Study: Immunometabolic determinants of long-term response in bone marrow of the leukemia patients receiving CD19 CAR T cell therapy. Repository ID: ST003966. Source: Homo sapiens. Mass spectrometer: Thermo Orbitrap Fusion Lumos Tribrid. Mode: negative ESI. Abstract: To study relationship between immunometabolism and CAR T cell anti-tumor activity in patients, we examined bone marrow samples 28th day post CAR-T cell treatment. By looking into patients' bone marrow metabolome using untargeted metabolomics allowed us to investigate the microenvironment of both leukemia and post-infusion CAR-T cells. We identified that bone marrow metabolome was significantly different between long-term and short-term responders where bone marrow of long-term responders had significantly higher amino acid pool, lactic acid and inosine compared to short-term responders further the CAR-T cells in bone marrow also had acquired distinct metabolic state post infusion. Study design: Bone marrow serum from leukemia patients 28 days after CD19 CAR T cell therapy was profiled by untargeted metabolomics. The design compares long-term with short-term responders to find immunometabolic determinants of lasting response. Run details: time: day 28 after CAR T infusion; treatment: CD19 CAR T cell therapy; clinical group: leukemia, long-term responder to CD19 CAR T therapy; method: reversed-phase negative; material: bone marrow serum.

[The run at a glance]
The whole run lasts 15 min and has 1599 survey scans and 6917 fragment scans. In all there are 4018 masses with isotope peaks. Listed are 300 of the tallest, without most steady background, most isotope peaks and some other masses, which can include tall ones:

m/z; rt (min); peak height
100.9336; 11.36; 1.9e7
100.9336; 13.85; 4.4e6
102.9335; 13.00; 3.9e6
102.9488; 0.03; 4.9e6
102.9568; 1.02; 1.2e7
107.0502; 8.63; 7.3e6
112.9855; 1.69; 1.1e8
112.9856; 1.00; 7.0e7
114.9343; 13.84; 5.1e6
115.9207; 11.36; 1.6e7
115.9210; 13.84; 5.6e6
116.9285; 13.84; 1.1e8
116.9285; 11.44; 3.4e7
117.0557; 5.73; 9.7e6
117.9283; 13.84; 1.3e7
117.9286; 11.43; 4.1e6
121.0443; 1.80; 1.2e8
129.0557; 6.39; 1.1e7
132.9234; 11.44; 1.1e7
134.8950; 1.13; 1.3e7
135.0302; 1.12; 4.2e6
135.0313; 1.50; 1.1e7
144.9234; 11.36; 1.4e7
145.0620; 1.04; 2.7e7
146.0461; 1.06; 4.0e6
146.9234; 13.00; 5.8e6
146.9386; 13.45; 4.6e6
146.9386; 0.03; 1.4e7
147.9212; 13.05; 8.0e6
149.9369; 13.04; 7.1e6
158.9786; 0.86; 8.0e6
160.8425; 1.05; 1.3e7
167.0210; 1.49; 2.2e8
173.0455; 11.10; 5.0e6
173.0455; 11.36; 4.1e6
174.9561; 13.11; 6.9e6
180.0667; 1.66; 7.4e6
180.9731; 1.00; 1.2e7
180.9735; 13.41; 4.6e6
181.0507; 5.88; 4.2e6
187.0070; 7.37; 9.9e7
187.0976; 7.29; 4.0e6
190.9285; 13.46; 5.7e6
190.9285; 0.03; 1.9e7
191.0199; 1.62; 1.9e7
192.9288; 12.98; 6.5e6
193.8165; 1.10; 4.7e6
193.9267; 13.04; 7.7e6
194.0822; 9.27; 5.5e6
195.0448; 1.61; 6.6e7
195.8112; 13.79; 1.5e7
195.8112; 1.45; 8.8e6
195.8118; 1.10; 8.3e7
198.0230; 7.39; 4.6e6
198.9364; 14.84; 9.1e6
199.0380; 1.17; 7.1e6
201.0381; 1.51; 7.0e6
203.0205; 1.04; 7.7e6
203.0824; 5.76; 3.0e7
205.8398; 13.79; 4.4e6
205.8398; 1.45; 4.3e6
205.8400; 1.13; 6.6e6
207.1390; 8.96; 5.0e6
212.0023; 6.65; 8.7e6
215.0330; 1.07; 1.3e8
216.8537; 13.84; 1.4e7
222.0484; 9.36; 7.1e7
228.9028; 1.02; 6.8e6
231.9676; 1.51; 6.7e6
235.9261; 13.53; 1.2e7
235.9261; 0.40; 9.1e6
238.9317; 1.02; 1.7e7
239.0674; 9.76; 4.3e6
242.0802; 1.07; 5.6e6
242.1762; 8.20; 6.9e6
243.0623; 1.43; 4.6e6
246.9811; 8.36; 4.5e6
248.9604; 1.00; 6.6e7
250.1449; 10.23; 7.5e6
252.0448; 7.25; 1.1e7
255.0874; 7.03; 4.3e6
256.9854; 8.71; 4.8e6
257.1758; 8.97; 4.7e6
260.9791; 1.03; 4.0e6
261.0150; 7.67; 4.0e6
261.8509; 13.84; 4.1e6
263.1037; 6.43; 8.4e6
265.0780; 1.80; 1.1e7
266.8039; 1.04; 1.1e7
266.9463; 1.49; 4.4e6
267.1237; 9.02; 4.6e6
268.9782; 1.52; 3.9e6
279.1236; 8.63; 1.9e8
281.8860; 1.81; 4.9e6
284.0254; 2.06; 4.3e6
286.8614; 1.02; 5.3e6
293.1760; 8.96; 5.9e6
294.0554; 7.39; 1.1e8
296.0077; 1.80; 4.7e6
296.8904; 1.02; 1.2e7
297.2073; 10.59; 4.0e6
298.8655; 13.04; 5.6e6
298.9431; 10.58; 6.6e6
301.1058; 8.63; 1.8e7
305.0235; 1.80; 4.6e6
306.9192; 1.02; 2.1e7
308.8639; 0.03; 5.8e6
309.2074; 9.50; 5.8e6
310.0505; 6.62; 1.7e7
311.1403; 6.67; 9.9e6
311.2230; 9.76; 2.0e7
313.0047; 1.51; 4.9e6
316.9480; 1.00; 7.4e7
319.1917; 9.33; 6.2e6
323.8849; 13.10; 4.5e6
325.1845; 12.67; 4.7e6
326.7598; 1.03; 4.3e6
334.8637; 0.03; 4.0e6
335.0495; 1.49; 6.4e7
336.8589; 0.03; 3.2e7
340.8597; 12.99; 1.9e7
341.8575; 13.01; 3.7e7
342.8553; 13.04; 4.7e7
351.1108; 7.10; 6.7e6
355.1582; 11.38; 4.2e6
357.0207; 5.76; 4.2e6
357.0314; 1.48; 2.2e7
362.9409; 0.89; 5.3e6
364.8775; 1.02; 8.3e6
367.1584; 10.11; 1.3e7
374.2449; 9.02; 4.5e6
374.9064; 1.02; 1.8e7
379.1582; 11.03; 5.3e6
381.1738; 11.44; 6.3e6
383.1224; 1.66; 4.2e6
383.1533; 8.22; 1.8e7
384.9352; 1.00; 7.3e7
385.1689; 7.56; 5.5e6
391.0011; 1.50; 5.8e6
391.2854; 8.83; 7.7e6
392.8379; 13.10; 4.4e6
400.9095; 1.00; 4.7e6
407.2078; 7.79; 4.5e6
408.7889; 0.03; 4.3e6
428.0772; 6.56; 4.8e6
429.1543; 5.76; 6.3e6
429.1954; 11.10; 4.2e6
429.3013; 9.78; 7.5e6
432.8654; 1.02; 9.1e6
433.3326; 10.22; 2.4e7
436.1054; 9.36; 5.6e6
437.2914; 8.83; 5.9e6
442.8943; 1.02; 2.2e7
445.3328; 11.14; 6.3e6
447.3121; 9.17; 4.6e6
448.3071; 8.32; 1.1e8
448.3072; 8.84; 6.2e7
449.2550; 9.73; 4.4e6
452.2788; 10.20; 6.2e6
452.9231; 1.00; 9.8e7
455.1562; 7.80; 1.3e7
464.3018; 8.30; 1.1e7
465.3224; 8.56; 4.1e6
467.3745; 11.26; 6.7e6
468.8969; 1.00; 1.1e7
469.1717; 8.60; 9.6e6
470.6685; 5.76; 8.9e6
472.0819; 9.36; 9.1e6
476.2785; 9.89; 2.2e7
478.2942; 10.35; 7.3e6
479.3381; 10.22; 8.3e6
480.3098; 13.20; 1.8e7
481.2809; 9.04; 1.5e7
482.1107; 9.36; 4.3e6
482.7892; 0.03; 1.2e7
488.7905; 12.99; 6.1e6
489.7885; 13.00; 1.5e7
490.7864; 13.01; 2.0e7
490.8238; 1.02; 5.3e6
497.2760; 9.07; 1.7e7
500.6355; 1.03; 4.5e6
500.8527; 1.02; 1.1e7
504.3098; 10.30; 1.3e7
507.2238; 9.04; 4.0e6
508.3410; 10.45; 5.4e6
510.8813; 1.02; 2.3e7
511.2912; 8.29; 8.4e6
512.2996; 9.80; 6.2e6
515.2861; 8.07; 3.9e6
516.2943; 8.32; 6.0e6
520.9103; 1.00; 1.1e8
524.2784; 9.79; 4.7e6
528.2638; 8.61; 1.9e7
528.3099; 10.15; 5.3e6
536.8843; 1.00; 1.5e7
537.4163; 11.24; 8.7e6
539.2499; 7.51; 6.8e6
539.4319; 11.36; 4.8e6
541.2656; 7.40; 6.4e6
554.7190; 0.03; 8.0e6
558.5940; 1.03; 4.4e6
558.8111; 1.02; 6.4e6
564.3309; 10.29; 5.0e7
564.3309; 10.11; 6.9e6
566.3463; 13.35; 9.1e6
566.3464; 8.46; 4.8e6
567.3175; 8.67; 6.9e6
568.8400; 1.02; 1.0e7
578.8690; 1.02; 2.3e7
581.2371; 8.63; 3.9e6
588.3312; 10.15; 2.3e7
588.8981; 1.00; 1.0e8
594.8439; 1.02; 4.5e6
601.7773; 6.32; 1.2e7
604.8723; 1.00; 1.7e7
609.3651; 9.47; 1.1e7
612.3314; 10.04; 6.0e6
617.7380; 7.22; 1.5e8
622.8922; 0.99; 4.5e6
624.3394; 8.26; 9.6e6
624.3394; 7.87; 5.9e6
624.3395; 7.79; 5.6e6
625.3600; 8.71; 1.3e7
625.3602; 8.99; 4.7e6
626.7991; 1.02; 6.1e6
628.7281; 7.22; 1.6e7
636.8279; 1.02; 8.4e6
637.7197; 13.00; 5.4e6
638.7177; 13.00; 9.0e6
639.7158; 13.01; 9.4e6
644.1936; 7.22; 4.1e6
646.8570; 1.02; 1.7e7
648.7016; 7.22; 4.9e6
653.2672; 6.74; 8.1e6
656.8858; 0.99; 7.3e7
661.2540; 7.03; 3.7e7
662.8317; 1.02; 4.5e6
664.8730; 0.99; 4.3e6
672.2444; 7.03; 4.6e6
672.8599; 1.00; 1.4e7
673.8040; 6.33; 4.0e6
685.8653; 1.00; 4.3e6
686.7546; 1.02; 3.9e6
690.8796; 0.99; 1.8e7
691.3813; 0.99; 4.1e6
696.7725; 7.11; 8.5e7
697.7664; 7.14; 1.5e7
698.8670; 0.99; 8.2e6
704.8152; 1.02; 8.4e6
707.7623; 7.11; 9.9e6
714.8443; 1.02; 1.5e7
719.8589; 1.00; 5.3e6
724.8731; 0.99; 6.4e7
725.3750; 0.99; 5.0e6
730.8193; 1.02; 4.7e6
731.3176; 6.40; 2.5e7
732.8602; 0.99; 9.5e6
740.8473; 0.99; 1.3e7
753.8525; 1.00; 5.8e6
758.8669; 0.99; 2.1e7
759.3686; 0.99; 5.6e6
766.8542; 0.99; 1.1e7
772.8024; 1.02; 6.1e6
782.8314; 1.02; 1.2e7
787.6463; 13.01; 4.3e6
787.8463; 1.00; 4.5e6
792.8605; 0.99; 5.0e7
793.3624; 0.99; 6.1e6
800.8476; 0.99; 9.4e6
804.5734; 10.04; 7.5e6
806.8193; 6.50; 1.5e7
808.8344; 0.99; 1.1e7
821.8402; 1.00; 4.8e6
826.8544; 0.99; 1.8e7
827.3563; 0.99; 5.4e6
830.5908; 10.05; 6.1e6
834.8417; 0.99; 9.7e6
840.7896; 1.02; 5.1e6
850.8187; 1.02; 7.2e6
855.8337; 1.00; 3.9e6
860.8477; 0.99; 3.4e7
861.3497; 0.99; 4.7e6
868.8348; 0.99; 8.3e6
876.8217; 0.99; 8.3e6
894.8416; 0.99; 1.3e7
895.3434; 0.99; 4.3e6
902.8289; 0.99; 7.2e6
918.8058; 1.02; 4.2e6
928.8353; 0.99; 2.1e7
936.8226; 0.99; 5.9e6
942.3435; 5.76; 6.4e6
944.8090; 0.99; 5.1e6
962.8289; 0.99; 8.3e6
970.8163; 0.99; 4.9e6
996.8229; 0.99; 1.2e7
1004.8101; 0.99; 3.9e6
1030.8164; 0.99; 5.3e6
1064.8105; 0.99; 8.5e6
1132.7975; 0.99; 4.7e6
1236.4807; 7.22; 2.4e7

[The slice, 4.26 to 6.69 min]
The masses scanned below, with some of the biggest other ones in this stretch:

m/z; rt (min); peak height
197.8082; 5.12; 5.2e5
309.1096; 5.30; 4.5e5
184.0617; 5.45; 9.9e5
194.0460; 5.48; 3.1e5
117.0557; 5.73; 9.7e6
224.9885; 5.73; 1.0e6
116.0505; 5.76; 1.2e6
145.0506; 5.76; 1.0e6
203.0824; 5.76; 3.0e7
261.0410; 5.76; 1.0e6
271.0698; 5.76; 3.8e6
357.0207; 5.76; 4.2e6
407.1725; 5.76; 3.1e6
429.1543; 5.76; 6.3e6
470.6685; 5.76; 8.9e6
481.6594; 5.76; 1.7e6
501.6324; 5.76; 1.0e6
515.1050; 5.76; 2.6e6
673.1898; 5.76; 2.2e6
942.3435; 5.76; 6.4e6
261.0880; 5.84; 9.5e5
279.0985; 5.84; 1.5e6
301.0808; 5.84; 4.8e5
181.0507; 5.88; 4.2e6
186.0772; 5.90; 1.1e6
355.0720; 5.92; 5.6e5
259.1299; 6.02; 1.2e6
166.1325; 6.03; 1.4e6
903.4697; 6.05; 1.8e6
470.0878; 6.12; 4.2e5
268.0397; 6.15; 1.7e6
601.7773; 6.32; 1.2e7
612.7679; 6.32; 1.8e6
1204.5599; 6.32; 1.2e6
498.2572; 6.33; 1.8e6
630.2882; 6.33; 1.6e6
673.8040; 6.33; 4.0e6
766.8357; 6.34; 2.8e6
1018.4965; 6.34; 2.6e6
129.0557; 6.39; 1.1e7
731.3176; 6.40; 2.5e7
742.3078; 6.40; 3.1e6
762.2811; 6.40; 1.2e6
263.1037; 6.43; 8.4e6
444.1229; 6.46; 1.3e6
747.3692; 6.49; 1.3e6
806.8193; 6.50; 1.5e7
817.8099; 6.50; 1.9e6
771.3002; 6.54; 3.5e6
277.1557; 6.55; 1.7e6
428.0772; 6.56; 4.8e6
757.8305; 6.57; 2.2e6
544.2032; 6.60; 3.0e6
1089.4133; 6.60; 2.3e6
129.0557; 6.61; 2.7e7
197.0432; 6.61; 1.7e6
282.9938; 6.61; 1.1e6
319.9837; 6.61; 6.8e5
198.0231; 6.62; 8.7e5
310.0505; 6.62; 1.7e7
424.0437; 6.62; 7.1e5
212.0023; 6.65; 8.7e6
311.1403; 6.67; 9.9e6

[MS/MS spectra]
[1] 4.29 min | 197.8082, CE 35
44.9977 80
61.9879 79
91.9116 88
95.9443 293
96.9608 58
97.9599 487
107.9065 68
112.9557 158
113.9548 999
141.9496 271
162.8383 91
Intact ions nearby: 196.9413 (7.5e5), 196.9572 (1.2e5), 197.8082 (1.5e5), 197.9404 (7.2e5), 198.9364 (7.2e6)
Likely inorganic or metal-containing ion. The spectrum may be mixed.

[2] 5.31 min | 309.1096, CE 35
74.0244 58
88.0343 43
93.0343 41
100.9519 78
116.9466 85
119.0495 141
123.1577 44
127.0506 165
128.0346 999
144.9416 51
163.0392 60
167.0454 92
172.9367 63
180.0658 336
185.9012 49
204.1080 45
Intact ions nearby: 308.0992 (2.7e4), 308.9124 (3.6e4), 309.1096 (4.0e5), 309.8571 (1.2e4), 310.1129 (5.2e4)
Formula C14H18N2O6, ion [M-H]-. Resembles Glutamyltyrosine (Oc1ccc(CC(NC(=O)CCC(N)C(=O)O)C(=O)O)cc1) but not peak for peak; possibly an isomer.
Peaks:
  93.0343 C6H5O-
  119.0495 C8H7O-
  127.0506 C5H7N2O2-
  128.0346 C5H6NO3-
  163.0392 C9H7O3-
  167.0454 C7H7N2O3-
  180.0658 C9H10NO3-

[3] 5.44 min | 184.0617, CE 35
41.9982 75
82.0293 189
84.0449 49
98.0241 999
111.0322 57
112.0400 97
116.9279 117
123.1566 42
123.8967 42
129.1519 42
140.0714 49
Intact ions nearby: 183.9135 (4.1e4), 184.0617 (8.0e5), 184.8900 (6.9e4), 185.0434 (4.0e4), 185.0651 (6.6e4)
C8H10NO4-; most likely C8H11NO4 as [M-H]-. No structure assigned. Class: Carboxylic acids and derivatives.
Possible structures for C8H11NO4 [M-H]- (probability):
  2-(2,5-dioxopyrrolidin-1-yl)butanoic acid, CCC(C(=O)O)N1C(=O)CCC1=O (42%)
  other (58%)
Peaks:
  41.9982 CNO-
  82.0293 C4H4NO-
  84.0449 C4H6NO-
  98.0241 C4H4NO2- (C4H6O2 lost)
  112.0400 C5H6NO2- (C3H4O2 lost)
  140.0714 C7H10NO2- (CO2 lost)

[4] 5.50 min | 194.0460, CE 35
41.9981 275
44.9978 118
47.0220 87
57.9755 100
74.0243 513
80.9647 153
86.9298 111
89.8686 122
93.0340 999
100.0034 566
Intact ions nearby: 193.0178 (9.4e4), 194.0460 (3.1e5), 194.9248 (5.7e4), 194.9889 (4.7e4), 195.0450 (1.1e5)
Ion formula C9H8NO4-; adduct and structure open.
Peaks:
  41.9981 CNO-
  44.9978 CHO2-
  74.0243 C2H4NO2-
  93.0340 C6H5O-
  100.0034 C3H2NO3- (C6H6O lost)

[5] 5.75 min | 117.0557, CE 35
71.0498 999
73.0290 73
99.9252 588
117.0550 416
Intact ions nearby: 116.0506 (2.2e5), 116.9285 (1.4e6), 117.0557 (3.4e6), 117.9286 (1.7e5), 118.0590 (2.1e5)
Ion formula C5H9O3-; adduct and structure open.
Peaks:
  71.0498 C4H7O- (CH2O2 lost)
  73.0290 C3H5O2- (C2H4O lost)
  117.0550 C5H9O3- (precursor)

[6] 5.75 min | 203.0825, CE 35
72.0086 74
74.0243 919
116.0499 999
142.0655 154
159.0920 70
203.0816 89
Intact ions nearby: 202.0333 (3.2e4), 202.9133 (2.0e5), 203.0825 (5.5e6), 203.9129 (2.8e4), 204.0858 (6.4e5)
[M-H]-, C11H12N2O2, NC(Cc1c[nH]c2ccccc12)C(=O)O, Tryptophan [level 2].
Peaks:
  72.0086 C2H2NO2-
  74.0243 C2H4NO2- glycinate
  116.0499 C8H6N- from *c1c[nH]c2ccccc12
  142.0655 C10H8N- (CH3NO2 lost)
  159.0920 C10H11N2- (CO2 lost)
  203.0816 C11H11N2O2- (precursor)

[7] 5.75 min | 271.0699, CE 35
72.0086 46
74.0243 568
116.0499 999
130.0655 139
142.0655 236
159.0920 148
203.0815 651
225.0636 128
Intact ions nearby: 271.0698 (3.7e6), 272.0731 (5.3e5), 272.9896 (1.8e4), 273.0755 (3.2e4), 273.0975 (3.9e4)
Comes out with scan 6, and together they fit one molecule, C11H12N2O2, as [M-H]- there and [M-H+HCOONa]- here. That would make the ion C12H12N2NaO4-.
Peaks:
  72.0086 C2H2NO2-
  74.0243 C2H4NO2-
  116.0499 C8H6N-
  130.0655 C9H8N-
  142.0655 C10H8N-
  159.0920 C10H11N2-
  203.0815 C11H11N2O2- (CHNaO2 lost)
  225.0636 C11H10N2NaO2- (CH2O2 lost)

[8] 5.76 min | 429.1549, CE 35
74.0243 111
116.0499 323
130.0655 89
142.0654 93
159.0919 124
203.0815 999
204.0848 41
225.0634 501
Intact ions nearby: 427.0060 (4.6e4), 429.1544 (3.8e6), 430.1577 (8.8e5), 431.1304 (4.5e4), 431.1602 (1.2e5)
Appears at about the same time as scan 6, and the two masses fit one molecule, C11H12N2O2, as [M-H]- there and [2M+Na-2H]- here. So this ion is probably C22H22N4NaO4-.
Peaks:
  74.0243 C2H4NO2-
  116.0499 C8H6N-
  130.0655 C9H8N-
  142.0654 C10H8N-
  159.0919 C10H11N2-
  203.0815 C11H11N2O2-
  225.0634 C11H10N2NaO2-

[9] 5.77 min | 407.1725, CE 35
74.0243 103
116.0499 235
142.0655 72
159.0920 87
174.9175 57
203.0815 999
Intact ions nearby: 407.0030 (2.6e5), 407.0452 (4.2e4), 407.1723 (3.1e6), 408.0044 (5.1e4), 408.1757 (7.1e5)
Comes out with scan 6, and together they fit one molecule, C11H12N2O2, as [M-H]- there and [2M-H]- here. That would make the ion C22H23N4O4-.
Peaks:
  74.0243 C2H4NO2-
  116.0499 C8H6N-
  142.0655 C10H8N-
  159.0920 C10H11N2-
  203.0815 C11H11N2O2-

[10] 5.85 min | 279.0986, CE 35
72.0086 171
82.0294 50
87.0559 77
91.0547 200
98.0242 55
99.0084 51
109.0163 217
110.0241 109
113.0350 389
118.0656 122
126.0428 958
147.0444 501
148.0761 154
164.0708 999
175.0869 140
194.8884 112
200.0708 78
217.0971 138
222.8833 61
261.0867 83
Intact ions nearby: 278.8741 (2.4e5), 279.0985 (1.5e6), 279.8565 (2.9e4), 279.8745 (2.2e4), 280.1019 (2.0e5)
Putatively Asp-Phe (C13H16N2O5, [M-H]-): NC(CC(=O)O)C(O)=NC(Cc1ccccc1)C(=O)O.
Peaks:
  72.0086 C2H2NO2-
  82.0294 C4H4NO-
  87.0559 C3H7N2O-
  91.0547 C7H7- from *Cc1ccccc1
  98.0242 C4H4NO2-
  99.0084 C4H3O3-
  109.0163 C5H3NO2-•
  110.0241 C5H4NO2-
  113.0350 C4H5N2O2-
  118.0656 C8H8N-
  126.0428 C5H6N2O2-•
  147.0444 C9H7O2- from *C(Cc1ccccc1)C(=O)O
  148.0761 C9H10NO-
  164.0708 C9H10NO2-
  175.0869 C10H11N2O-
  200.0708 C12H10NO2- (CH5NO3 lost)
  217.0971 C12H13N2O2- (CH2O3 lost)
  261.0867 C13H13N2O4- (H2O lost)

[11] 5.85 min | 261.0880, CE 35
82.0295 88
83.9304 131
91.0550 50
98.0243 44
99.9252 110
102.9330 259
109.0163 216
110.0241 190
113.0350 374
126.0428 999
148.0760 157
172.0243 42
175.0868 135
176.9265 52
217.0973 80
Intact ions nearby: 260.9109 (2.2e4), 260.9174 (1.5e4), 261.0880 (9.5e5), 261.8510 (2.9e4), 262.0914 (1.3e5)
Appears at about the same time as scan 10, and together they fit one molecule, C13H16N2O5, as [M-H]- there and [M-H-H2O]- here. The ion is then C13H13N2O4-.
Possible structures for C13H14N2O4 [M-H]- (probability):
  O=C(O)CC1NC(=O)C(Cc2ccccc2)NC1=O (31%)
  2-(3-amino-2,5-dioxopyrrolidin-1-yl)-3-phenylpropanoic acid, NC1CC(=O)N(C(Cc2ccccc2)C(=O)O)C1=O (12%)
  other (57%)
Peaks:
  82.0295 C4H4NO-
  91.0550 C7H7-
  98.0243 C4H4NO2-
  109.0163 C5H3NO2-•
  110.0241 C5H4NO2-
  113.0350 C4H5N2O2-
  126.0428 C5H6N2O2-•
  148.0760 C9H10NO-
  175.0868 C10H11N2O- (C3H2O3 lost)
  217.0973 C12H13N2O2- (CO2 lost)

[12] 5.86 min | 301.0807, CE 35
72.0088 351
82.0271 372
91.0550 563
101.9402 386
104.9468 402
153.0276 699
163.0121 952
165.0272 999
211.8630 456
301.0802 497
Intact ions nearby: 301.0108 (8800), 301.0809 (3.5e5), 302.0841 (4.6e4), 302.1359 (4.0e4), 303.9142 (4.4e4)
Appears at about the same time as scan 10, and the two masses fit one molecule, C13H16N2O5, as [M-H]- there and [M+Na-2H]- here. Asp-Phe, NC(CC(=O)O)C(=O)NC(Cc1ccccc1)C(=O)O or a close isomer (C13H16N2O5, [M+Na-2H]-). This ion alone may not settle the call.
Peaks:
  72.0088 C2H2NO2-
  82.0271 C2H5NNaO-
  91.0550 C7H7-
  153.0276 C4H6N2NaO3-
  163.0121 C5H4N2NaO3-
  165.0272 C5H6N2NaO3-
  301.0802 C13H14N2NaO5- (precursor)

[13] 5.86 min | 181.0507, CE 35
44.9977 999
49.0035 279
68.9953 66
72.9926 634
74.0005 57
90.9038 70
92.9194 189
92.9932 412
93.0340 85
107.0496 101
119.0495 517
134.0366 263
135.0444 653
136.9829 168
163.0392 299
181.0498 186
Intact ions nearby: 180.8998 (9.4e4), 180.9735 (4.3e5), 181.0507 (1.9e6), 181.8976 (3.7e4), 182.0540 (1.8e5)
[M-H]- of C9H10O4. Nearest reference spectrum Hydroxyphenyllactic acid, O=C(O)C(O)Cc1ccc(O)cc1; the fit is partial, so an isomer is as likely. The spectrum does not separate it from 4-Hydroxyphenyllactic acid (CC(O)(C(=O)O)c1ccc(O)cc1).
Peaks:
  44.9977 CHO2-
  72.9926 C2HO3-
  93.0340 C6H5O- (C3H4O3 lost)
  107.0496 C7H7O- (C2H2O3 lost)
  119.0495 C8H7O- (CH2O3 lost)
  134.0366 C8H6O2-•
  135.0444 C8H7O2- (CH2O2 lost)
  163.0392 C9H7O3- (H2O lost)
  181.0498 C9H9O4- (precursor)

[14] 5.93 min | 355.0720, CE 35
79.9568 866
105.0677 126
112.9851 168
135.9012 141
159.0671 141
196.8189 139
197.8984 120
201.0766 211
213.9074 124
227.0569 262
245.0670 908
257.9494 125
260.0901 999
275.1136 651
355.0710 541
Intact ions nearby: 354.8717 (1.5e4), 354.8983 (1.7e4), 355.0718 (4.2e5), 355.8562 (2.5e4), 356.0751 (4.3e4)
C13H15N4O6S-; most likely C13H16N4O6S as [M-H]-. No structure assigned. Class: Organic sulfuric acids and derivatives.
Peaks:
  159.0671 C8H7N4-
  245.0670 C11H9N4O3-
  260.0901 C12H12N4O3-•
  275.1136 C13H15N4O3- (SO3 lost)
  355.0710 C13H15N4O6S- (precursor)

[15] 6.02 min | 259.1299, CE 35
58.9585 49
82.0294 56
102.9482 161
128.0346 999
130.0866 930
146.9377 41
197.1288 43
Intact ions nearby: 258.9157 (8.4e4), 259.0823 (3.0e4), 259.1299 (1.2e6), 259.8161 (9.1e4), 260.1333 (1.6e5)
Level 2: gamma-Glutamylleucine | C11H20N2O5 | [M-H]- | C(CC(O)=NC(CC(C)C)C(=O)O)C(N)C(=O)O Isomers are not excluded.
Peaks:
  82.0294 C4H4NO-
  128.0346 C5H6NO3-
  130.0866 C6H12NO2-
  197.1288 C10H17N2O2- (CH2O3 lost)

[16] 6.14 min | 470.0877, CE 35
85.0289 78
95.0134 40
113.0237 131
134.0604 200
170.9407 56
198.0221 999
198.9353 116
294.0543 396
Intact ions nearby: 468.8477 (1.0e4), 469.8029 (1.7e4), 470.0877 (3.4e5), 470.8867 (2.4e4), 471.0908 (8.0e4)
C18H20N3O10S-; most likely C18H21N3O10S as [M-H]-. No structure assigned. Class: Organooxygen compounds.
Possible structures for C18H21N3O10S [M-H]- (probability):
  CC(=O)Nc1ccc(S(=O)(=O)N(c2cc(C)on2)C2OC(C(=O)O)C(O)C(O)C2O)cc1 (in silico) (12%)
  other (88%)
Peaks:
  85.0289 C4H5O2-
  95.0134 C5H3O2-
  113.0237 C5H5O3-
  134.0604 C8H8NO-
  198.0221 C8H8NO3S-
  294.0543 C12H12N3O4S-

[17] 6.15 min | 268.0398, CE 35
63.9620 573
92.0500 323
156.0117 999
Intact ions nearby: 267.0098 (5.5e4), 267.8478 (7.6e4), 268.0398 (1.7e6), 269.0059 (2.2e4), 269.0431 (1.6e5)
C10H10N3O4S-; most likely C10H11N3O4S as [M-H]-. No structure assigned. Class: Benzene and substituted derivatives.
Possible structures for C10H11N3O4S [M-H]- (probability):
  5-Hydroxysulfamethoxazole, Nc1ccc(S(=O)(=O)Nc2cc(CO)on2)cc1 (12%)
  other (88%)
Peaks:
  92.0500 C6H6N-
  156.0117 C6H6NO2S-

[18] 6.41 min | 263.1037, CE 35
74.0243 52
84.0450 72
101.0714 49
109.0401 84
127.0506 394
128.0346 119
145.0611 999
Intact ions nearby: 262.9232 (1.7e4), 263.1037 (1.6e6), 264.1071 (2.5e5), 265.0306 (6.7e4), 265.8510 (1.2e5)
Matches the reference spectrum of Phenylacetylglutamine. Formula C13H16N2O4, ion [M-H]-, structure N=C(O)CCC(N=C(O)Cc1ccccc1)C(=O)O. No standard was run, so an isomer is possible.
Peaks:
  74.0243 C2H4NO2- glycinate
  84.0450 C4H6NO-
  101.0714 C4H9N2O-
  109.0401 C5H5N2O-
  127.0506 C5H7N2O2-
  128.0346 C5H6NO3- from *C(CCC(=N)O)C(=O)O
  145.0611 C5H9N2O3-

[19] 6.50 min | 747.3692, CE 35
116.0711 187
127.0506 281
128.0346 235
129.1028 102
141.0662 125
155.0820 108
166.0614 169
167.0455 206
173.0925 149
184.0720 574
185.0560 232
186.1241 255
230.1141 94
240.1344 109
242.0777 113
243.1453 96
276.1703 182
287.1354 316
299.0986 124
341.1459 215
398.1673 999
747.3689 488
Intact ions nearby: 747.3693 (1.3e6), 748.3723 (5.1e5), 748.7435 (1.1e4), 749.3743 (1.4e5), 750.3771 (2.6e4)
C34H51N8O11-; most likely C34H52N8O11 as [M-H]-. No structure assigned.
Peaks:
  116.0711 C5H10NO2-
  127.0506 C5H7N2O2-
  128.0346 C5H6NO3-
  129.1028 C6H13N2O-
  141.0662 C6H9N2O2-
  155.0820 C7H11N2O2-
  166.0614 C7H8N3O2-
  167.0455 C7H7N2O3-
  173.0925 C7H13N2O3-
  184.0720 C7H10N3O3-
  185.0560 C7H9N2O4-
  186.1241 C8H16N3O2-
  240.1344 C11H18N3O3-
  243.1453 C10H19N4O3-
  276.1703 C15H22N3O2-
  341.1459 C15H17N8O2-
  747.3689 C34H51N8O11- (precursor)

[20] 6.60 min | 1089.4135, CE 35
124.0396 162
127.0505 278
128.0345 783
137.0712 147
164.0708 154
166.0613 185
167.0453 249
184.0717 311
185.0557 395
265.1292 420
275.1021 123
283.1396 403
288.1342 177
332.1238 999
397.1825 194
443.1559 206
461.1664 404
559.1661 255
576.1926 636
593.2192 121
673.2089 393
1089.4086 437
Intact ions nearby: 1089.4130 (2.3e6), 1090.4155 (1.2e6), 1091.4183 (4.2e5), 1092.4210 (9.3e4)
No annotation.

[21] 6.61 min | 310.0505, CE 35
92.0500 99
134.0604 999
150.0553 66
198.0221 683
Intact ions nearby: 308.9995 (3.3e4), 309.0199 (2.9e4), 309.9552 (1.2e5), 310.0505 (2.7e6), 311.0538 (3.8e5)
C12H12N3O5S-; most likely C12H13N3O5S as [M-H]-. No structure assigned. Class: Benzene and substituted derivatives.
Possible structures for C12H13N3O5S [M-H]- (probability):
  N4-acetyl-5-hydroxysulfamethoxazole*, CC(=O)Nc1ccc(S(=O)(=O)Nc2cc(CO)on2)cc1 (19%)
  COc1cc(NS(=O)(=O)c2ccc(NC(C)=O)cc2)no1 (in silico) (3%)
  other (78%)
Peaks:
  92.0500 C6H6N-
  134.0604 C8H8NO-
  150.0553 C8H8NO2-
  198.0221 C8H8NO3S-

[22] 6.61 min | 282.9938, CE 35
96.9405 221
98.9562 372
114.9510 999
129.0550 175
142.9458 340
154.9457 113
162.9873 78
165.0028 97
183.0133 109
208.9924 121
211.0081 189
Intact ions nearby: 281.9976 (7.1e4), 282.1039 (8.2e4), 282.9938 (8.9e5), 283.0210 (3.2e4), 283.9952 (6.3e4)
Losses from the precursor: C2H2O3 to 208.9924.

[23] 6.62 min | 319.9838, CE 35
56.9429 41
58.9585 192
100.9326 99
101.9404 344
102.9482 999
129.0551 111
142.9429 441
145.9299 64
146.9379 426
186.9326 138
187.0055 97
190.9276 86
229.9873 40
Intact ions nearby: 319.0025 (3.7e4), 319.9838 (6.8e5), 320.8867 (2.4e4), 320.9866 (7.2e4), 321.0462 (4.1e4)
Likely inorganic or metal-containing ion.

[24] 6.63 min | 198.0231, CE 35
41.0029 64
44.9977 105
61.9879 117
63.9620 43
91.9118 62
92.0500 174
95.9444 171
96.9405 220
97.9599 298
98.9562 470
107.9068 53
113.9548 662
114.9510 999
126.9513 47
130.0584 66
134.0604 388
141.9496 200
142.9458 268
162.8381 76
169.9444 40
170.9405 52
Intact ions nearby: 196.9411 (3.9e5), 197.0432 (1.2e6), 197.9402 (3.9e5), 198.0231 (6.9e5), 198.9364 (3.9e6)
Best ion formula, uncertain: C8H8NO3S-. Much of the strong signal is not assigned to this ion.

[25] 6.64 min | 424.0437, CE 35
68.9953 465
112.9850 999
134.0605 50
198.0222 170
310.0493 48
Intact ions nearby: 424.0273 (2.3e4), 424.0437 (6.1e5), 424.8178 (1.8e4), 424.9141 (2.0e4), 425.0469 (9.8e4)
Elutes with scan 21, and together they fit one molecule, C12H13N3O5S, as [M-H]- there and [M+CF3COO]- here. The ion is then C14H13F3N3O7S-.
Peaks:
  68.9953 CF3-
  112.9850 C2F3O2-
  134.0605 C8H8NO-

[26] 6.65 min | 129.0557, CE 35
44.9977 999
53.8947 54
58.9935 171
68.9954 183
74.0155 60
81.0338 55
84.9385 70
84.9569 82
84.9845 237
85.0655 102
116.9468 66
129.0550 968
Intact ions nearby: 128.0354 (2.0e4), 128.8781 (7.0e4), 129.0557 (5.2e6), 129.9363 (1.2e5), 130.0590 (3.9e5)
Ion formula C6H9O3-; adduct and structure open.
Peaks:
  44.9977 CHO2- (C5H8O lost)
  81.0338 C5H5O- (CH4O2 lost)
  85.0655 C5H9O- (CO2 lost)
  129.0550 C6H9O3- (precursor)

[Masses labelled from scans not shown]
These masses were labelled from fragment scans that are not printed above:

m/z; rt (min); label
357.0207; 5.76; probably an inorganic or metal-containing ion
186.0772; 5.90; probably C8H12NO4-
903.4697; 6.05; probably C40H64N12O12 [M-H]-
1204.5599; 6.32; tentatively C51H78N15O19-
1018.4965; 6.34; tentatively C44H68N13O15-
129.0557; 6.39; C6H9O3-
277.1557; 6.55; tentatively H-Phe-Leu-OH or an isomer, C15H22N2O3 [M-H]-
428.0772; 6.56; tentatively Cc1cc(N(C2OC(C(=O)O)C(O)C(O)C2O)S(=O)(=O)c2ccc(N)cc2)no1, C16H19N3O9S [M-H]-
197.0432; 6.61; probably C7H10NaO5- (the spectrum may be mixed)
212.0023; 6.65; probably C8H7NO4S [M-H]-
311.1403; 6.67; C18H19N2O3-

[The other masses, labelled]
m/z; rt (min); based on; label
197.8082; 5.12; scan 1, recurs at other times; probably an inorganic or metal-containing ion (perhaps background, or a peak's tail)
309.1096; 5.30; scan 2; tentatively Glutamyltyrosine or an isomer, C14H18N2O6 [M-H]-
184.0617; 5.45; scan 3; probably C8H11NO4 [M-H]-
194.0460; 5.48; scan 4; C9H8NO4-
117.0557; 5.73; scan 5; C5H9O3-
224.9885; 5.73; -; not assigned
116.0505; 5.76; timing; probably an in-source fragment of the molecule that gives 203.0824 (putatively Tryptophan)
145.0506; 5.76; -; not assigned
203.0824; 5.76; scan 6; putatively Tryptophan, C11H12N2O2 [M-H]-
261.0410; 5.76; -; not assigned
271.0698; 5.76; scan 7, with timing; probably [M-H+HCOONa]- of the molecule that gives 203.0824 (putatively Tryptophan)
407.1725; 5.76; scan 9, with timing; probably [2M-H]- of the molecule that gives 203.0824 (putatively Tryptophan)
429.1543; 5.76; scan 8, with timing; probably [2M+Na-2H]- of the molecule that gives 203.0824 (putatively Tryptophan)
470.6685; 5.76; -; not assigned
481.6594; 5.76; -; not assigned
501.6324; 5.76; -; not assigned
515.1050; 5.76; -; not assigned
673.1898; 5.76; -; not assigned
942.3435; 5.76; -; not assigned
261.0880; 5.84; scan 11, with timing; probably [M-H-H2O]- of the molecule that gives 279.0985 (putatively Asp-Phe)
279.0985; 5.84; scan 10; putatively Asp-Phe, C13H16N2O5 [M-H]-
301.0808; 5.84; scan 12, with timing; probably [M+Na-2H]- of the molecule that gives 279.0985 (putatively Asp-Phe)
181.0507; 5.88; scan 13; tentatively Hydroxyphenyllactic acid or an isomer, C9H10O4 [M-H]-
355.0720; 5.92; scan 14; probably C13H16N4O6S [M-H]-
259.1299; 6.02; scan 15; putatively gamma-Glutamylleucine or an isomer, C11H20N2O5 [M-H]-
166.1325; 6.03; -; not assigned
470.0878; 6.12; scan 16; probably C18H21N3O10S [M-H]-
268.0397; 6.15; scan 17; probably C10H11N3O4S [M-H]-
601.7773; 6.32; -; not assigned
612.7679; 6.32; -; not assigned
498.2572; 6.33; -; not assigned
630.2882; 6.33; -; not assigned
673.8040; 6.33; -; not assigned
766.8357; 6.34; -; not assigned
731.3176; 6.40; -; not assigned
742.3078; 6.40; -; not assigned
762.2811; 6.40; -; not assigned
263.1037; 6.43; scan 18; putatively Phenylacetylglutamine, C13H16N2O4 [M-H]-
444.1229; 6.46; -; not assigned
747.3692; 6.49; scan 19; probably C34H52N8O11 [M-H]-
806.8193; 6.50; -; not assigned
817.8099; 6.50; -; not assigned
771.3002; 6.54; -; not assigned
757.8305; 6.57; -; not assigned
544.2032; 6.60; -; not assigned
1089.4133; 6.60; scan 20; not assigned
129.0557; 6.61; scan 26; C6H9O3-
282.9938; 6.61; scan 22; not assigned
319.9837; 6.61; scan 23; probably an inorganic or metal-containing ion
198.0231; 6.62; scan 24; tentatively C8H8NO3S- (the spectrum may be mixed)
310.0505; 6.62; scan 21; probably C12H13N3O5S [M-H]-
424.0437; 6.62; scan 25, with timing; probably [M+CF3COO]- of the molecule that gives 310.0505 (C12H13N3O5S)

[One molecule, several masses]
- At 5.76 min, 5 masses probably come from one molecule, putatively Tryptophan (C11H12N2O2): 203.0824 [M-H]-, 271.0698 [M-H+HCOONa]-, 407.1725 [2M-H]-, 429.1543 [2M+Na-2H]- and 116.0505 fragment.
- At 5.84 min, 3 masses probably come from one molecule, putatively Asp-Phe (C13H16N2O5): 279.0985 [M-H]-, 301.0808 [M+Na-2H]- and 261.0880 [M-H-H2O]-.
- At 6.62 min, 2 masses probably come from one molecule, C12H13N3O5S: 310.0505 [M-H]- and 424.0437 [M+CF3COO]-.